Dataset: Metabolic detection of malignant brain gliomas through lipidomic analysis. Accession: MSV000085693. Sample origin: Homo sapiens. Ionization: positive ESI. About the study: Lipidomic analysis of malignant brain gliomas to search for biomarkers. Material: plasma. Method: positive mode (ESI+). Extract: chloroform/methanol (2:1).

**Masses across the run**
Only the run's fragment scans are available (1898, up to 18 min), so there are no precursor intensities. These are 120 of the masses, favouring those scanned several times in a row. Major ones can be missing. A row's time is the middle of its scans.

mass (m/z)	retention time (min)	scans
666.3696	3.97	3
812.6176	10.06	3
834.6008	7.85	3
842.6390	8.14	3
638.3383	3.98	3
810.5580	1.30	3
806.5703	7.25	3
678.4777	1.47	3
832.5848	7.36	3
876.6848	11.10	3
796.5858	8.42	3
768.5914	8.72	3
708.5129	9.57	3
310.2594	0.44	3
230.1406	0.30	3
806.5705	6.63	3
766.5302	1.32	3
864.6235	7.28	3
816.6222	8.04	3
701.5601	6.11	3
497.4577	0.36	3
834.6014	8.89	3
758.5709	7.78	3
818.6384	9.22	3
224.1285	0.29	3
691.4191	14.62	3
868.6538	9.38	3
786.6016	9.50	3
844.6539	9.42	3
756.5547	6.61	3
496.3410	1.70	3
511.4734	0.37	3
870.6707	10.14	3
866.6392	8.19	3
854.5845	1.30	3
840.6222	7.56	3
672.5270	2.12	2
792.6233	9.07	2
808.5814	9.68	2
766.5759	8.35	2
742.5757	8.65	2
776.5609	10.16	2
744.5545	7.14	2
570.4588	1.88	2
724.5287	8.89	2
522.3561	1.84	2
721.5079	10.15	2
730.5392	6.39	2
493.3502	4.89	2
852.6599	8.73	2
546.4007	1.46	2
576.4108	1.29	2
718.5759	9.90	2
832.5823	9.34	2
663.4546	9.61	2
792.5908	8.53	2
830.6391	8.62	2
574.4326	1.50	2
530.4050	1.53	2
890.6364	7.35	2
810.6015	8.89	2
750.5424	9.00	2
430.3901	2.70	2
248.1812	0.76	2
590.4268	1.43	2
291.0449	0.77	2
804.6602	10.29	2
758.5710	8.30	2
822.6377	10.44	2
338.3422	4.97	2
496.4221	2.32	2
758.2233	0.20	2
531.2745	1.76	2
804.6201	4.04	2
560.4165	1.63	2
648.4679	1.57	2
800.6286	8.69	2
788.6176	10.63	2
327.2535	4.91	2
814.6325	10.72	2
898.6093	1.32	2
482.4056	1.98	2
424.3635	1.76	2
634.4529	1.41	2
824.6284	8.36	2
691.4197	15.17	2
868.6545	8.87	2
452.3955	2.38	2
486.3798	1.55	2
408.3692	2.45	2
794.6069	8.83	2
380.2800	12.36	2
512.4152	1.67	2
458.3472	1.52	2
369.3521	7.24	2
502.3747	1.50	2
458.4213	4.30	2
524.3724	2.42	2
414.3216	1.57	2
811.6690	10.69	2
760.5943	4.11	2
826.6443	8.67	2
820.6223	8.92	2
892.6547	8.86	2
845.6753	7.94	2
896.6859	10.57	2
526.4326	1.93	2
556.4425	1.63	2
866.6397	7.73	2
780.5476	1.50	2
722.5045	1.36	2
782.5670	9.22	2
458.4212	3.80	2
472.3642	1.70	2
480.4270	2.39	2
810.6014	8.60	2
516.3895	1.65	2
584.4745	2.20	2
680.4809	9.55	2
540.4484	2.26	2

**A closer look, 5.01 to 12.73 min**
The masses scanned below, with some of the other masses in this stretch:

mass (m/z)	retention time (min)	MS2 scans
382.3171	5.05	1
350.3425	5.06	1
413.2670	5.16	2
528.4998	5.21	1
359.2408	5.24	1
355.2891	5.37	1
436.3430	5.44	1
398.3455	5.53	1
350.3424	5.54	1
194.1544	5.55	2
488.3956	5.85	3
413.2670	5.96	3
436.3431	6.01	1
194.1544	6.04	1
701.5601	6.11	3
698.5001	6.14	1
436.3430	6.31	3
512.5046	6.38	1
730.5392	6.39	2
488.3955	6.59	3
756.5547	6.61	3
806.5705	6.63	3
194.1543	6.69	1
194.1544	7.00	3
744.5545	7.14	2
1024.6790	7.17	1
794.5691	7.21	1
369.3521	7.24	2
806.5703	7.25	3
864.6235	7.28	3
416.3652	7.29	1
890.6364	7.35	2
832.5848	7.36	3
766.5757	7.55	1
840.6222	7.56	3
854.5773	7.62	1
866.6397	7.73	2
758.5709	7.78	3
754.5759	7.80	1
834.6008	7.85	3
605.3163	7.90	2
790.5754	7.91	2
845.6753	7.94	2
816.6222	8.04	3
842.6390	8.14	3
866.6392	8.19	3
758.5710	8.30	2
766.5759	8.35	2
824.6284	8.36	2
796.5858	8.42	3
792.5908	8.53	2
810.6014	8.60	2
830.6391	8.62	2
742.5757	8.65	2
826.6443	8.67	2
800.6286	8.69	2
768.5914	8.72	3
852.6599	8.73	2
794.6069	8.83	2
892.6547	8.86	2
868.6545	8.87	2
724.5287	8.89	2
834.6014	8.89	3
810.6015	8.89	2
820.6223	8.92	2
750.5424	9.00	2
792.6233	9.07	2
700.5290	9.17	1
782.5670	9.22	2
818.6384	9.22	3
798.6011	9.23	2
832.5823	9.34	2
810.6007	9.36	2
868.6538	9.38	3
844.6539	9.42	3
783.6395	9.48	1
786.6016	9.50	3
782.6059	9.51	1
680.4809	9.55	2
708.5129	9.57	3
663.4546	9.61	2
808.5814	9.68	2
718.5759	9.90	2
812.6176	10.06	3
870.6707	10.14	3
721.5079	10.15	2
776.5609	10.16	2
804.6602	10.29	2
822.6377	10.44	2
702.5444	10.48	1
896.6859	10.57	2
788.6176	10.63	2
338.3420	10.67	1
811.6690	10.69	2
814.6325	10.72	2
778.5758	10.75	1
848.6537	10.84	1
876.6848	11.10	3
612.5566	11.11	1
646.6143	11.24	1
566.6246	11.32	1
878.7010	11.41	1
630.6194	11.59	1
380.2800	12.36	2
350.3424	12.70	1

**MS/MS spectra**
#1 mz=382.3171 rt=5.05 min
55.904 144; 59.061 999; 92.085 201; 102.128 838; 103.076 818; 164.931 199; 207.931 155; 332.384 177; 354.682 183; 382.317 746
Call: Low-mass fragments fit 103.076 C5H11O2+, 102.128 C6H16N+. No confident formula. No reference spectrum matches.

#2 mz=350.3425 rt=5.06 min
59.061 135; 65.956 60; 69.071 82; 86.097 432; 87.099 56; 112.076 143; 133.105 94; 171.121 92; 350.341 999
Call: Likely formula C23H43NO ([M+H]+, ion C23H44NO+). Likely class: Piperidines.
Peak assignments:
- 69.071 C5H9+
- 86.097 C5H12N+
- 112.076 C6H10NO+
- 350.341 C23H44NO+ (precursor)

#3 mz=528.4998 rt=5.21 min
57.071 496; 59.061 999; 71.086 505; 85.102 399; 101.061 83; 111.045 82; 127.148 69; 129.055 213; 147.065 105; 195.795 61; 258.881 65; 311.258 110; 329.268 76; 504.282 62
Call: Likely formula C32H62O4 ([M+NH4]+, ion C32H66NO4+). Likely class: Fatty Acyls.
Peak assignments:
- 57.071 C4H9+
- 71.086 C5H11+
- 85.102 C6H13+
- 101.061 C5H9O2+
- 111.045 C6H7O2+
- 127.148 C9H19+
- 129.055 C6H9O3+
- 147.065 C6H11O4+
Candidates for C32H62O4 [M+NH4]+, with the chance of each:
- bis(11-methyldodecyl) hexanedioate, CC(C)CCCCCCCCCCOC(=O)CCCCC(=O)OCCCCCCCCCCC(C)C 0.16
- ditridecyl hexanedioate, CCCCCCCCCCCCCOC(=O)CCCCC(=O)OCCCCCCCCCCCCC 0.12
- not listed 0.72

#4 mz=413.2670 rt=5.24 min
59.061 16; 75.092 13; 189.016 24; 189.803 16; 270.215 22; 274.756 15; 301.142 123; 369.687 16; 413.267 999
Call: Tentatively Dioctyl Phthalate, CCCCCCCCOC(=O)c1ccccc1C(=O)OCCCCCCCC or a related isomer (C24H38O4, [M+Na]+). Likely class: Benzene and substituted derivatives.
Peak assignments:
- 189.016 C8H6NaO4+
- 301.142 C16H22NaO4+ loss of C8H16
- 413.267 C24H38NaO4+ (precursor)

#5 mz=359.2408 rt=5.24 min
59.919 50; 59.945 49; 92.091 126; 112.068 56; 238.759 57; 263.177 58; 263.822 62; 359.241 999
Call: Composition C17H36NaO6+; not identified further. This ion alone may not settle the call.

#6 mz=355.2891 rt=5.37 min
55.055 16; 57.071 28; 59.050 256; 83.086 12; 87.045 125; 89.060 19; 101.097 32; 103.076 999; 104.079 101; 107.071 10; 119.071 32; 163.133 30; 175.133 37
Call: Likely formula C17H36O6 ([M+NH4]+, ion C17H40NO6+). What was isolated is the M+1 isotope of that ion.

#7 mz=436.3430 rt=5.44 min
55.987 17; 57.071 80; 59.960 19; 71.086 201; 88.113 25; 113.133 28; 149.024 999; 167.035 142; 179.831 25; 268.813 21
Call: Likely formula C26H42O4 ([M+NH4]+, ion C26H46NO4+). Likely class: Benzene and substituted derivatives.
Peak assignments:
- 57.071 C4H9+
- 71.086 C5H11+
- 149.024 C8H5O3+
- 167.035 C8H7O4+
Candidates for C26H42O4 [M+NH4]+, with the chance of each:
- Dinonyl phthalate, CCCCCCCCCOC(=O)c1ccccc1C(=O)OCCCCCCCCC 0.11
- Octyl decyl phthalate, CCCCCCCCCCOC(=O)c1ccccc1C(=O)OCCCCCCCC 0.05
- 1-O-heptyl 2-O-undecyl benzene-1,2-dicarboxylate, CCCCCCCCCCCOC(=O)c1ccccc1C(=O)OCCCCCCC 0.04
- bis(2-ethylheptyl) benzene-1,2-dicarboxylate, CCCCCC(CC)COC(=O)c1ccccc1C(=O)OCC(CC)CCCCC 0.03
- not listed 0.77

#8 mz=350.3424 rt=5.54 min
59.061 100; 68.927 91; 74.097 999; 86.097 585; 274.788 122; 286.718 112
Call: Best ion formula, uncertain: C23H44NO+.
Peak assignments:
- 74.097 C4H12N+
- 86.097 C5H12N+

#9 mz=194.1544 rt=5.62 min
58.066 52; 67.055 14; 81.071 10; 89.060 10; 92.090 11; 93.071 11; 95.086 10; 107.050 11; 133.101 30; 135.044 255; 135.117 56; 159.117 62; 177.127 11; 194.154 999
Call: Likely formula C12H19NO ([M+H]+, ion C12H20NO+).

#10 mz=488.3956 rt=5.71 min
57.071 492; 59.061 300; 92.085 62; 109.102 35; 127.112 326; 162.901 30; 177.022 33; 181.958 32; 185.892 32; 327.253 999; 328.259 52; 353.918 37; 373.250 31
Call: Best ion formula, uncertain: C27H54NO6+.
Peak assignments:
- 57.071 C4H9+
- 127.112 C8H15O+
- 327.253 C19H35O4+ loss of C8H19NO2

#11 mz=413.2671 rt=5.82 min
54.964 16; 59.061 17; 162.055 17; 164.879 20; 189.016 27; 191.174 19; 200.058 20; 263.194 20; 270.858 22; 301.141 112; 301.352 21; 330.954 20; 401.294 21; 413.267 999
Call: Tentatively Diisooctyl phthalate, CC(C)CCCCCOC(=O)c1ccccc1C(=O)OCCCCCC(C)C or a related isomer (C24H38O4, [M+Na]+).

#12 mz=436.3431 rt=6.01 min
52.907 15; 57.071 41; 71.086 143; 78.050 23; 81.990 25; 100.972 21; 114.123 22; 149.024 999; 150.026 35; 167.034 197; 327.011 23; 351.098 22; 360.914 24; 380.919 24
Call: Likely formula C26H42O4 ([M+NH4]+, ion C26H46NO4+). Likely class: Benzene and substituted derivatives. A better scan would help confirm this.
Peak assignments:
- 57.071 C4H9+
- 71.086 C5H11+
- 149.024 C8H5O3+
- 167.034 C8H7O4+

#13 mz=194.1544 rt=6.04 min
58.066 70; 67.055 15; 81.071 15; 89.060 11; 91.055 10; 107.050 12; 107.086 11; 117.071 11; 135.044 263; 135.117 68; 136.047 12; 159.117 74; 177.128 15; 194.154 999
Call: Likely formula C12H19NO ([M+H]+, ion C12H20NO+).

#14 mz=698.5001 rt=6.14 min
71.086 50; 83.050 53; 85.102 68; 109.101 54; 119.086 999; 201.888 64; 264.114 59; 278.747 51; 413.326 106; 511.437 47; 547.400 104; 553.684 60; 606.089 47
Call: Likely formula C42H64O7 ([M+NH4]+, ion C42H68NO7+). A better scan would help confirm this.
Peak assignments:
- 71.086 C5H11+
- 83.050 C5H7O+
- 85.102 C6H13+
- 109.101 C8H13+
- 119.086 C9H11+
- 511.437 C31H59O5+ loss of C11H9NO2
- 547.400 C33H55O6+ loss of C9H13NO
Candidates for C42H64O7 [M+NH4]+, with the chance of each:
- CCCCCCCCCCCCCCCCCC(=O)OCC(O)C1OC(c2ccc(C)c(C)c2)OC2COC(c3ccc(C)c(C)c3)OC21 0.38
- not listed 0.62

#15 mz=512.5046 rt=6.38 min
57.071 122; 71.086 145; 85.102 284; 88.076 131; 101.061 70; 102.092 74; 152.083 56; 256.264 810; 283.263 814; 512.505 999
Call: Composition C32H66NO3+; not identified further. Likely class: Fatty Acyls.
Peak assignments:
- 57.071 C4H9+
- 71.086 C5H11+
- 85.102 C6H13+
- 101.061 C5H9O2+
- 256.264 C16H34NO+
- 512.505 C32H66NO3+ (precursor)

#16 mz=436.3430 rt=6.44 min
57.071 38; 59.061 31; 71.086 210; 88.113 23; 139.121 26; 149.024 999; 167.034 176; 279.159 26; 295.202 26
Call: Likely formula C26H42O4 ([M+NH4]+, ion C26H46NO4+). Likely class: Benzene and substituted derivatives.
Peak assignments:
- 71.086 C5H11+
- 149.024 C8H5O3+
- 167.034 C8H7O4+
Candidates for C26H42O4 [M+NH4]+, with the chance of each:
- Dinonyl phthalate, CCCCCCCCCOC(=O)c1ccccc1C(=O)OCCCCCCCCC 0.11
- Octyl decyl phthalate, CCCCCCCCCCOC(=O)c1ccccc1C(=O)OCCCCCCCC 0.05
- 1-O-heptyl 2-O-undecyl benzene-1,2-dicarboxylate, CCCCCCCCCCCOC(=O)c1ccccc1C(=O)OCCCCCCC 0.04
- bis(2-ethylheptyl) benzene-1,2-dicarboxylate, CCCCCC(CC)COC(=O)c1ccccc1C(=O)OCC(CC)CCCCC 0.03
- not listed 0.77

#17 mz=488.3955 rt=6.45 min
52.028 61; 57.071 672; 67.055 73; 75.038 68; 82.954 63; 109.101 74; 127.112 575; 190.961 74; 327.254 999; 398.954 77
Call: Best ion formula, uncertain: C27H54NO6+.
Peak assignments:
- 57.071 C4H9+
- 67.055 C5H7+
- 109.101 C8H13+
- 127.112 C8H15O+
- 327.254 C19H35O4+ loss of C8H19NO2

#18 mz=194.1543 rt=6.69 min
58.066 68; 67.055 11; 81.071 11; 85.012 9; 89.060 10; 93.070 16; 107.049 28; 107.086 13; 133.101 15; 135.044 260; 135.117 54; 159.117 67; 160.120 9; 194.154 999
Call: Likely formula C12H19NO ([M+H]+, ion C12H20NO+).

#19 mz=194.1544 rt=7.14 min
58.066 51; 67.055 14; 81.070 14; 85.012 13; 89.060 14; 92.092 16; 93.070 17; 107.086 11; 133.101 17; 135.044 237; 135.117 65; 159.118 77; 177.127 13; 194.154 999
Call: Likely formula C12H19NO ([M+H]+, ion C12H20NO+).

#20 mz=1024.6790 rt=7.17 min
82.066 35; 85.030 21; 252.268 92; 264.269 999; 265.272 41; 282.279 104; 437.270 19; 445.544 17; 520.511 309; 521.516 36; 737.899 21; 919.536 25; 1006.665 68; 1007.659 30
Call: Likely formula C52H97NO18 ([M+H]+, ion C52H98NO18+). Likely class: Sphingolipids. A better scan would help confirm this.
Peak assignments:
- 264.269 C18H34N+
- 282.279 C18H36NO+

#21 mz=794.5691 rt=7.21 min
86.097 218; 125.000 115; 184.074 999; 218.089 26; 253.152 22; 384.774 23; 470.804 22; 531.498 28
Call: Composition C45H81NO8P+; not identified further. Likely class: Glycerophospholipids.
Peak assignments:
- 86.097 C5H12N+
- 125.000 C2H6O4P+
- 184.074 C5H15NO4P+

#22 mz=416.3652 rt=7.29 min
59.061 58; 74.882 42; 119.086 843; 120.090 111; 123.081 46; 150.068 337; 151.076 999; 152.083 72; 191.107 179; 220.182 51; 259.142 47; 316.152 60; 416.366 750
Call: Low-mass fragments fit 119.086 C9H11+, 59.061 C2H7N2+. No confident formula. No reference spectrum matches.

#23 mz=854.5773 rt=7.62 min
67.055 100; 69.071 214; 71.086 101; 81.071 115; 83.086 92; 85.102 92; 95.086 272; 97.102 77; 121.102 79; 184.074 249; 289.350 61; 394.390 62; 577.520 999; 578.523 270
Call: Composition C43H85NO13P+; not identified further. Likely class: Glycerophospholipids.
Peak assignments:
- 67.055 C5H7+
- 69.071 C5H9+
- 71.086 C5H11+
- 81.071 C6H9+
- 83.086 C6H11+
- 85.102 C6H13+
- 95.086 C7H11+
- 97.102 C7H13+
- 121.102 C9H13+
- 184.074 C5H15NO4P+
- 577.520 C37H69O4+

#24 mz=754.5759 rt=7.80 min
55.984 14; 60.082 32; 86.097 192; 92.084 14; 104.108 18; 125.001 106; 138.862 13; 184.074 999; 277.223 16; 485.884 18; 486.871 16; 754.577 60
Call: Best ion formula, uncertain: C43H81NO7P+.
Peak assignments:
- 86.097 C5H12N+
- 125.001 C2H6O4P+
- 184.074 C5H15NO4P+
- 754.577 C43H81NO7P+ (precursor)

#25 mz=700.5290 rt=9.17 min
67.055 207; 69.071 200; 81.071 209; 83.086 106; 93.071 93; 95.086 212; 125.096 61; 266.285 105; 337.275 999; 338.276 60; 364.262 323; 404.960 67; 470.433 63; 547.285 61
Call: Composition C39H75NO7P+; not identified further. Likely class: Glycerophospholipids.
Peak assignments:
- 67.055 C5H7+
- 69.071 C5H9+
- 81.071 C6H9+
- 83.086 C6H11+
- 93.071 C7H9+
- 95.086 C7H11+
- 125.096 C8H13O+
- 266.285 C18H36N+
- 337.275 C21H37O3+
- 364.262 C18H39NO4P+

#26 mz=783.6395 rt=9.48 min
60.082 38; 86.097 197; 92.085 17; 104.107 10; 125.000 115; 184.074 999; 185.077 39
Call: Fragments are those of a sphingomyelin. Mass fits SM 40:3;O2, C45H87N2O6P, as [M+H]+.
Peak assignments:
- 86.097 C5H12N+
- 125.000 C2H6O4P+
- 184.074 C5H15NO4P+

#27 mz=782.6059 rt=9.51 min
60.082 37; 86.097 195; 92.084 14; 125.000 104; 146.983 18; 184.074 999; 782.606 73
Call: Best ion formula, uncertain: C45H85NO7P+.
Peak assignments:
- 86.097 C5H12N+
- 125.000 C2H6O4P+
- 184.074 C5H15NO4P+
- 782.606 C45H85NO7P+ (precursor)

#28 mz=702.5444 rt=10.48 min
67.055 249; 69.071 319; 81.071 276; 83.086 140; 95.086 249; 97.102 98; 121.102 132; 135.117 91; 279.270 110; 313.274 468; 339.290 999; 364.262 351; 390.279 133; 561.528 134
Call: [M+H]+ of PE O-34:2, C39H76NO7P.
Peak assignments:
- 67.055 C5H7+
- 69.071 C5H9+
- 81.071 C6H9+
- 83.086 C6H11+
- 95.086 C7H11+
- 97.102 C7H13+
- 121.102 C9H13+
- 135.117 C10H15+
- 279.270 C19H35O+
- 339.290 C21H39O3+
- 364.262 C18H39NO4P+
- 390.279 C20H41NO4P+
- 561.528 C37H69O3+ loss of C2H8NO4P

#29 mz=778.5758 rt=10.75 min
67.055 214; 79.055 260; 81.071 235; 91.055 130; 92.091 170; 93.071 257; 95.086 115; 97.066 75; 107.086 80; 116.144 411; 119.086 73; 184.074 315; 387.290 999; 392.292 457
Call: Likely formula C45H80NO7P ([M+H]+, ion C45H81NO7P+). Likely class: Glycerophospholipids.
Peak assignments:
- 67.055 C5H7+
- 79.055 C6H7+
- 81.071 C6H9+
- 91.055 C7H7+
- 93.071 C7H9+
- 95.086 C7H11+
- 97.066 C6H9O+
- 107.086 C8H11+
- 116.144 C7H18N+
- 119.086 C9H11+
- 184.074 C5H15NO4P+
- 387.290 C25H39O3+

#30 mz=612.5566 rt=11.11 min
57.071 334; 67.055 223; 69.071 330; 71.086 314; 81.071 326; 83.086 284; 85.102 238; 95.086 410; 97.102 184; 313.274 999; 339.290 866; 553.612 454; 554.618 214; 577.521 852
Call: Composition C37H74NO5+; not identified further. Likely class: Glycerolipids.
Peak assignments:
- 57.071 C4H9+
- 67.055 C5H7+
- 69.071 C5H9+
- 71.086 C5H11+
- 81.071 C6H9+
- 83.086 C6H11+
- 85.102 C6H13+
- 95.086 C7H11+
- 97.102 C7H13+
- 313.274 C19H37O3+
- 339.290 C21H39O3+
- 577.521 C37H69O4+ loss of H2O + NH3

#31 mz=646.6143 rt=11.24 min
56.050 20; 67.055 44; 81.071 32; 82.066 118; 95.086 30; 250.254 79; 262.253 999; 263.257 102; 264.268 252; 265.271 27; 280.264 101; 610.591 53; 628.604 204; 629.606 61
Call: Likely formula C42H79NO3 ([M+H]+, ion C42H80NO3+). Likely class: Sphingolipids.
Peak assignments:
- 67.055 C5H7+
- 82.066 C5H8N+
- 250.254 C17H32N+
- 262.253 C18H32N+
- 628.604 C42H78NO2+ loss of H2O

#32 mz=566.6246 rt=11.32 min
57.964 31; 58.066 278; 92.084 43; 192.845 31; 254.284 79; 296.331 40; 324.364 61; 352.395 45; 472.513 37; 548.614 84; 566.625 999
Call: Composition C38H80NO+; not identified further.
Peak assignments:
- 58.066 C3H8N+
- 324.364 C22H46N+
- 352.395 C24H50N+
- 548.614 C38H78N+ loss of H2O
- 566.625 C38H80NO+ (precursor)

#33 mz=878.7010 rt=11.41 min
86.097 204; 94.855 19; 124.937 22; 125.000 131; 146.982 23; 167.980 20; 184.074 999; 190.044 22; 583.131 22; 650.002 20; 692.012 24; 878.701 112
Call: [M+H]+ of PC O-44:5, C52H96NO7P.
Peak assignments:
- 86.097 C5H12N+
- 125.000 C2H6O4P+
- 184.074 C5H15NO4P+
- 878.701 C52H97NO7P+ (precursor)

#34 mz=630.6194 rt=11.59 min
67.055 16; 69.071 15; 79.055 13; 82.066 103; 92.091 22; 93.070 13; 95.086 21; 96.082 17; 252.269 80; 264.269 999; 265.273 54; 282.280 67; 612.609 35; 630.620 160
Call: ceramide; Cer 18:1;O2/24:1; C42H81NO3; [M+H-H2O]+.
Peak assignments:
- 82.066 C5H8N+
- 252.269 C17H34N+
- 264.269 C18H34N+
- 282.280 C18H36NO+
- 630.620 C42H80NO2+ (precursor)

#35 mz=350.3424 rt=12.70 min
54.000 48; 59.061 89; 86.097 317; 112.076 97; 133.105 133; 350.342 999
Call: Composition C23H44NO+; not identified further.
Peak assignments:
- 86.097 C5H12N+
- 112.076 C6H10NO+
- 350.342 C23H44NO+ (precursor)

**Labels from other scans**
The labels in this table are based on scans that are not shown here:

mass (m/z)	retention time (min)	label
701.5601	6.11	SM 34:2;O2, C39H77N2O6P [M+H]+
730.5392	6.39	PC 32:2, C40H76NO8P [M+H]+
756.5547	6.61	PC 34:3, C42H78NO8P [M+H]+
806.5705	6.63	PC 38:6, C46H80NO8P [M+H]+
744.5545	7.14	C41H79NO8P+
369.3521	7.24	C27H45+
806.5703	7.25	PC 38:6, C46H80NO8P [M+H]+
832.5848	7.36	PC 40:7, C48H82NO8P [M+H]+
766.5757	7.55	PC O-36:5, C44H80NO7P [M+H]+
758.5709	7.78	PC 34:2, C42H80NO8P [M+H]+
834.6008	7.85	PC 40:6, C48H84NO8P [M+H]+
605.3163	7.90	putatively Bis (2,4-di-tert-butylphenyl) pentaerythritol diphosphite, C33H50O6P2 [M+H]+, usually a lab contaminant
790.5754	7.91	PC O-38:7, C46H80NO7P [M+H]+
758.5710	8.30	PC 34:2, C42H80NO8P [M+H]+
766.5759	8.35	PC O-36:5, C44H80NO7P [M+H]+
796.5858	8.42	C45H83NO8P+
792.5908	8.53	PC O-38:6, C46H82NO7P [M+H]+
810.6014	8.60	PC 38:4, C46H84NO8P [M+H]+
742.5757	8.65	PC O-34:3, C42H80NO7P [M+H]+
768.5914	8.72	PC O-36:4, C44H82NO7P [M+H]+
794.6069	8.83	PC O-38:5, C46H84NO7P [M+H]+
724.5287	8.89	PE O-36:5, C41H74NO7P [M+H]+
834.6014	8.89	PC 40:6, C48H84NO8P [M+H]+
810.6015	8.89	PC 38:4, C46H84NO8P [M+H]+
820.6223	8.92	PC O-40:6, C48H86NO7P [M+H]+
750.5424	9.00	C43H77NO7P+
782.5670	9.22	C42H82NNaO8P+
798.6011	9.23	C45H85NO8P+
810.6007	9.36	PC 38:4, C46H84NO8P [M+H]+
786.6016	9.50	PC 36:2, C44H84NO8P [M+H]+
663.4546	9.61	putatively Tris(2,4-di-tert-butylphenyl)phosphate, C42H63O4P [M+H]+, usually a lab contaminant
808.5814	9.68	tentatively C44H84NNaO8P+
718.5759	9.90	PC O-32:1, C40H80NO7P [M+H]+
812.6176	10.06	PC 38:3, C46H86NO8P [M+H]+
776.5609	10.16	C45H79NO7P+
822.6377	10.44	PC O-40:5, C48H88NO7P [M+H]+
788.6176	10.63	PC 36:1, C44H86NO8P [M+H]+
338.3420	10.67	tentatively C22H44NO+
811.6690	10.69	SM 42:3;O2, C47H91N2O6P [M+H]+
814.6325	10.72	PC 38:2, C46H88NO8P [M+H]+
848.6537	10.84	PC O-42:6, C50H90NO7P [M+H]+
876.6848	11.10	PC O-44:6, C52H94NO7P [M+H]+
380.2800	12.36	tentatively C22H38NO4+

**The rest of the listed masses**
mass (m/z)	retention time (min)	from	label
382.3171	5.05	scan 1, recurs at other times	not assigned (perhaps background, or a peak's tail)
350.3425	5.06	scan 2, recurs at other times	probably C23H43NO [M+H]+ (perhaps background, or a peak's tail)
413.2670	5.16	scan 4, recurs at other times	tentatively Dioctyl Phthalate or an isomer, C24H38O4 [M+Na]+, usually a lab contaminant (perhaps background, or a peak's tail)
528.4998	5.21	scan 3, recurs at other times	probably C32H62O4 [M+NH4]+ (perhaps background, or a peak's tail)
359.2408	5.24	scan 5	probably C17H36NaO6+
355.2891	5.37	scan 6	perhaps an isotope peak of C17H40NO6+
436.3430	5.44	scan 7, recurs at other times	probably C26H42O4 [M+NH4]+ (perhaps background, or a peak's tail)
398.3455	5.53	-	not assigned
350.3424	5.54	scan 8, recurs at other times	tentatively C23H44NO+ (perhaps background, or a peak's tail)
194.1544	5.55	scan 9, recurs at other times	probably C12H19NO [M+H]+ (perhaps background, or a peak's tail)
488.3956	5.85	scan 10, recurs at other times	tentatively C27H54NO6+ (perhaps background, or a peak's tail)
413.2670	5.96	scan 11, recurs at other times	tentatively Diisooctyl phthalate or an isomer, C24H38O4 [M+Na]+, usually a lab contaminant (perhaps background, or a peak's tail)
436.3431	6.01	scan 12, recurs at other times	probably C26H42O4 [M+NH4]+ (perhaps background, or a peak's tail)
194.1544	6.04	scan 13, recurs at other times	probably C12H19NO [M+H]+ (perhaps background, or a peak's tail)
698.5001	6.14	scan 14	probably C42H64O7 [M+NH4]+
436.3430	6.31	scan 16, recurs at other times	probably C26H42O4 [M+NH4]+ (perhaps background, or a peak's tail)
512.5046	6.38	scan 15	C32H66NO3+
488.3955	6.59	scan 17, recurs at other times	tentatively C27H54NO6+ (perhaps background, or a peak's tail)
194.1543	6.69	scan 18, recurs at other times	probably C12H19NO [M+H]+ (perhaps background, or a peak's tail)
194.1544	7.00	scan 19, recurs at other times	probably C12H19NO [M+H]+ (perhaps background, or a peak's tail)
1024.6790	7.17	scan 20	probably C52H97NO18 [M+H]+
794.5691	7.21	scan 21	C45H81NO8P+
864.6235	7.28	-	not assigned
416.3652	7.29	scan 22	not assigned
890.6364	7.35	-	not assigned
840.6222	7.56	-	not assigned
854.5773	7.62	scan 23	C43H85NO13P+
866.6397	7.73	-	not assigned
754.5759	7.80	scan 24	tentatively C43H81NO7P+
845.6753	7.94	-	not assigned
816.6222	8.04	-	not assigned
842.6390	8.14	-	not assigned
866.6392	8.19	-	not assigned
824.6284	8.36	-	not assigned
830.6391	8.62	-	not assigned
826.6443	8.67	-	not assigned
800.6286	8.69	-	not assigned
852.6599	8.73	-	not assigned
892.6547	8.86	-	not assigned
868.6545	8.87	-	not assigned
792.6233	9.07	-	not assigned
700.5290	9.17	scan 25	C39H75NO7P+
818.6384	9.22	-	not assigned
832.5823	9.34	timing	probably [M+Na]+ of the molecule that gives 810.6007 (PC 38:4)
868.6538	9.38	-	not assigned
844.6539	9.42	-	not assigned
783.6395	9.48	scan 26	SM 40:3;O2, C45H87N2O6P [M+H]+
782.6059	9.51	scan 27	tentatively C45H85NO7P+
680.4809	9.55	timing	probably [M+NH4]+ of the molecule that gives 663.4546 (putatively Tris(2,4-di-tert-butylphenyl)phosphate), usually a lab contaminant
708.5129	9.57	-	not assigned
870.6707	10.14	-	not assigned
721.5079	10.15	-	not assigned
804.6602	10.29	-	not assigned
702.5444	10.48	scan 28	PE O-34:2, C39H76NO7P [M+H]+
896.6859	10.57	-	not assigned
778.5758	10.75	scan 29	probably C45H80NO7P [M+H]+
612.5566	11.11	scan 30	C37H74NO5+
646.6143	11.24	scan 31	probably C42H79NO3 [M+H]+
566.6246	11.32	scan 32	C38H80NO+
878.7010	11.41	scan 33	PC O-44:5, C52H96NO7P [M+H]+
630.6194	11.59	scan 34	Cer 18:1;O2/24:1, C42H81NO3 [M+H-H2O]+
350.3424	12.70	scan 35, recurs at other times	C23H44NO+ (perhaps background, or a peak's tail)

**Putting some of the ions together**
- At 9.36 min, 2 masses probably come from one molecule, PC 38:4 (C46H84NO8P): 810.6007 [M+H]+ and 832.5823 [M+Na]+.
- At 9.61 min, 2 masses probably come from one molecule, putatively Tris(2,4-di-tert-butylphenyl)phosphate (C42H63O4P), usually a lab contaminant: 663.4546 [M+H]+ and 680.4809 [M+NH4]+.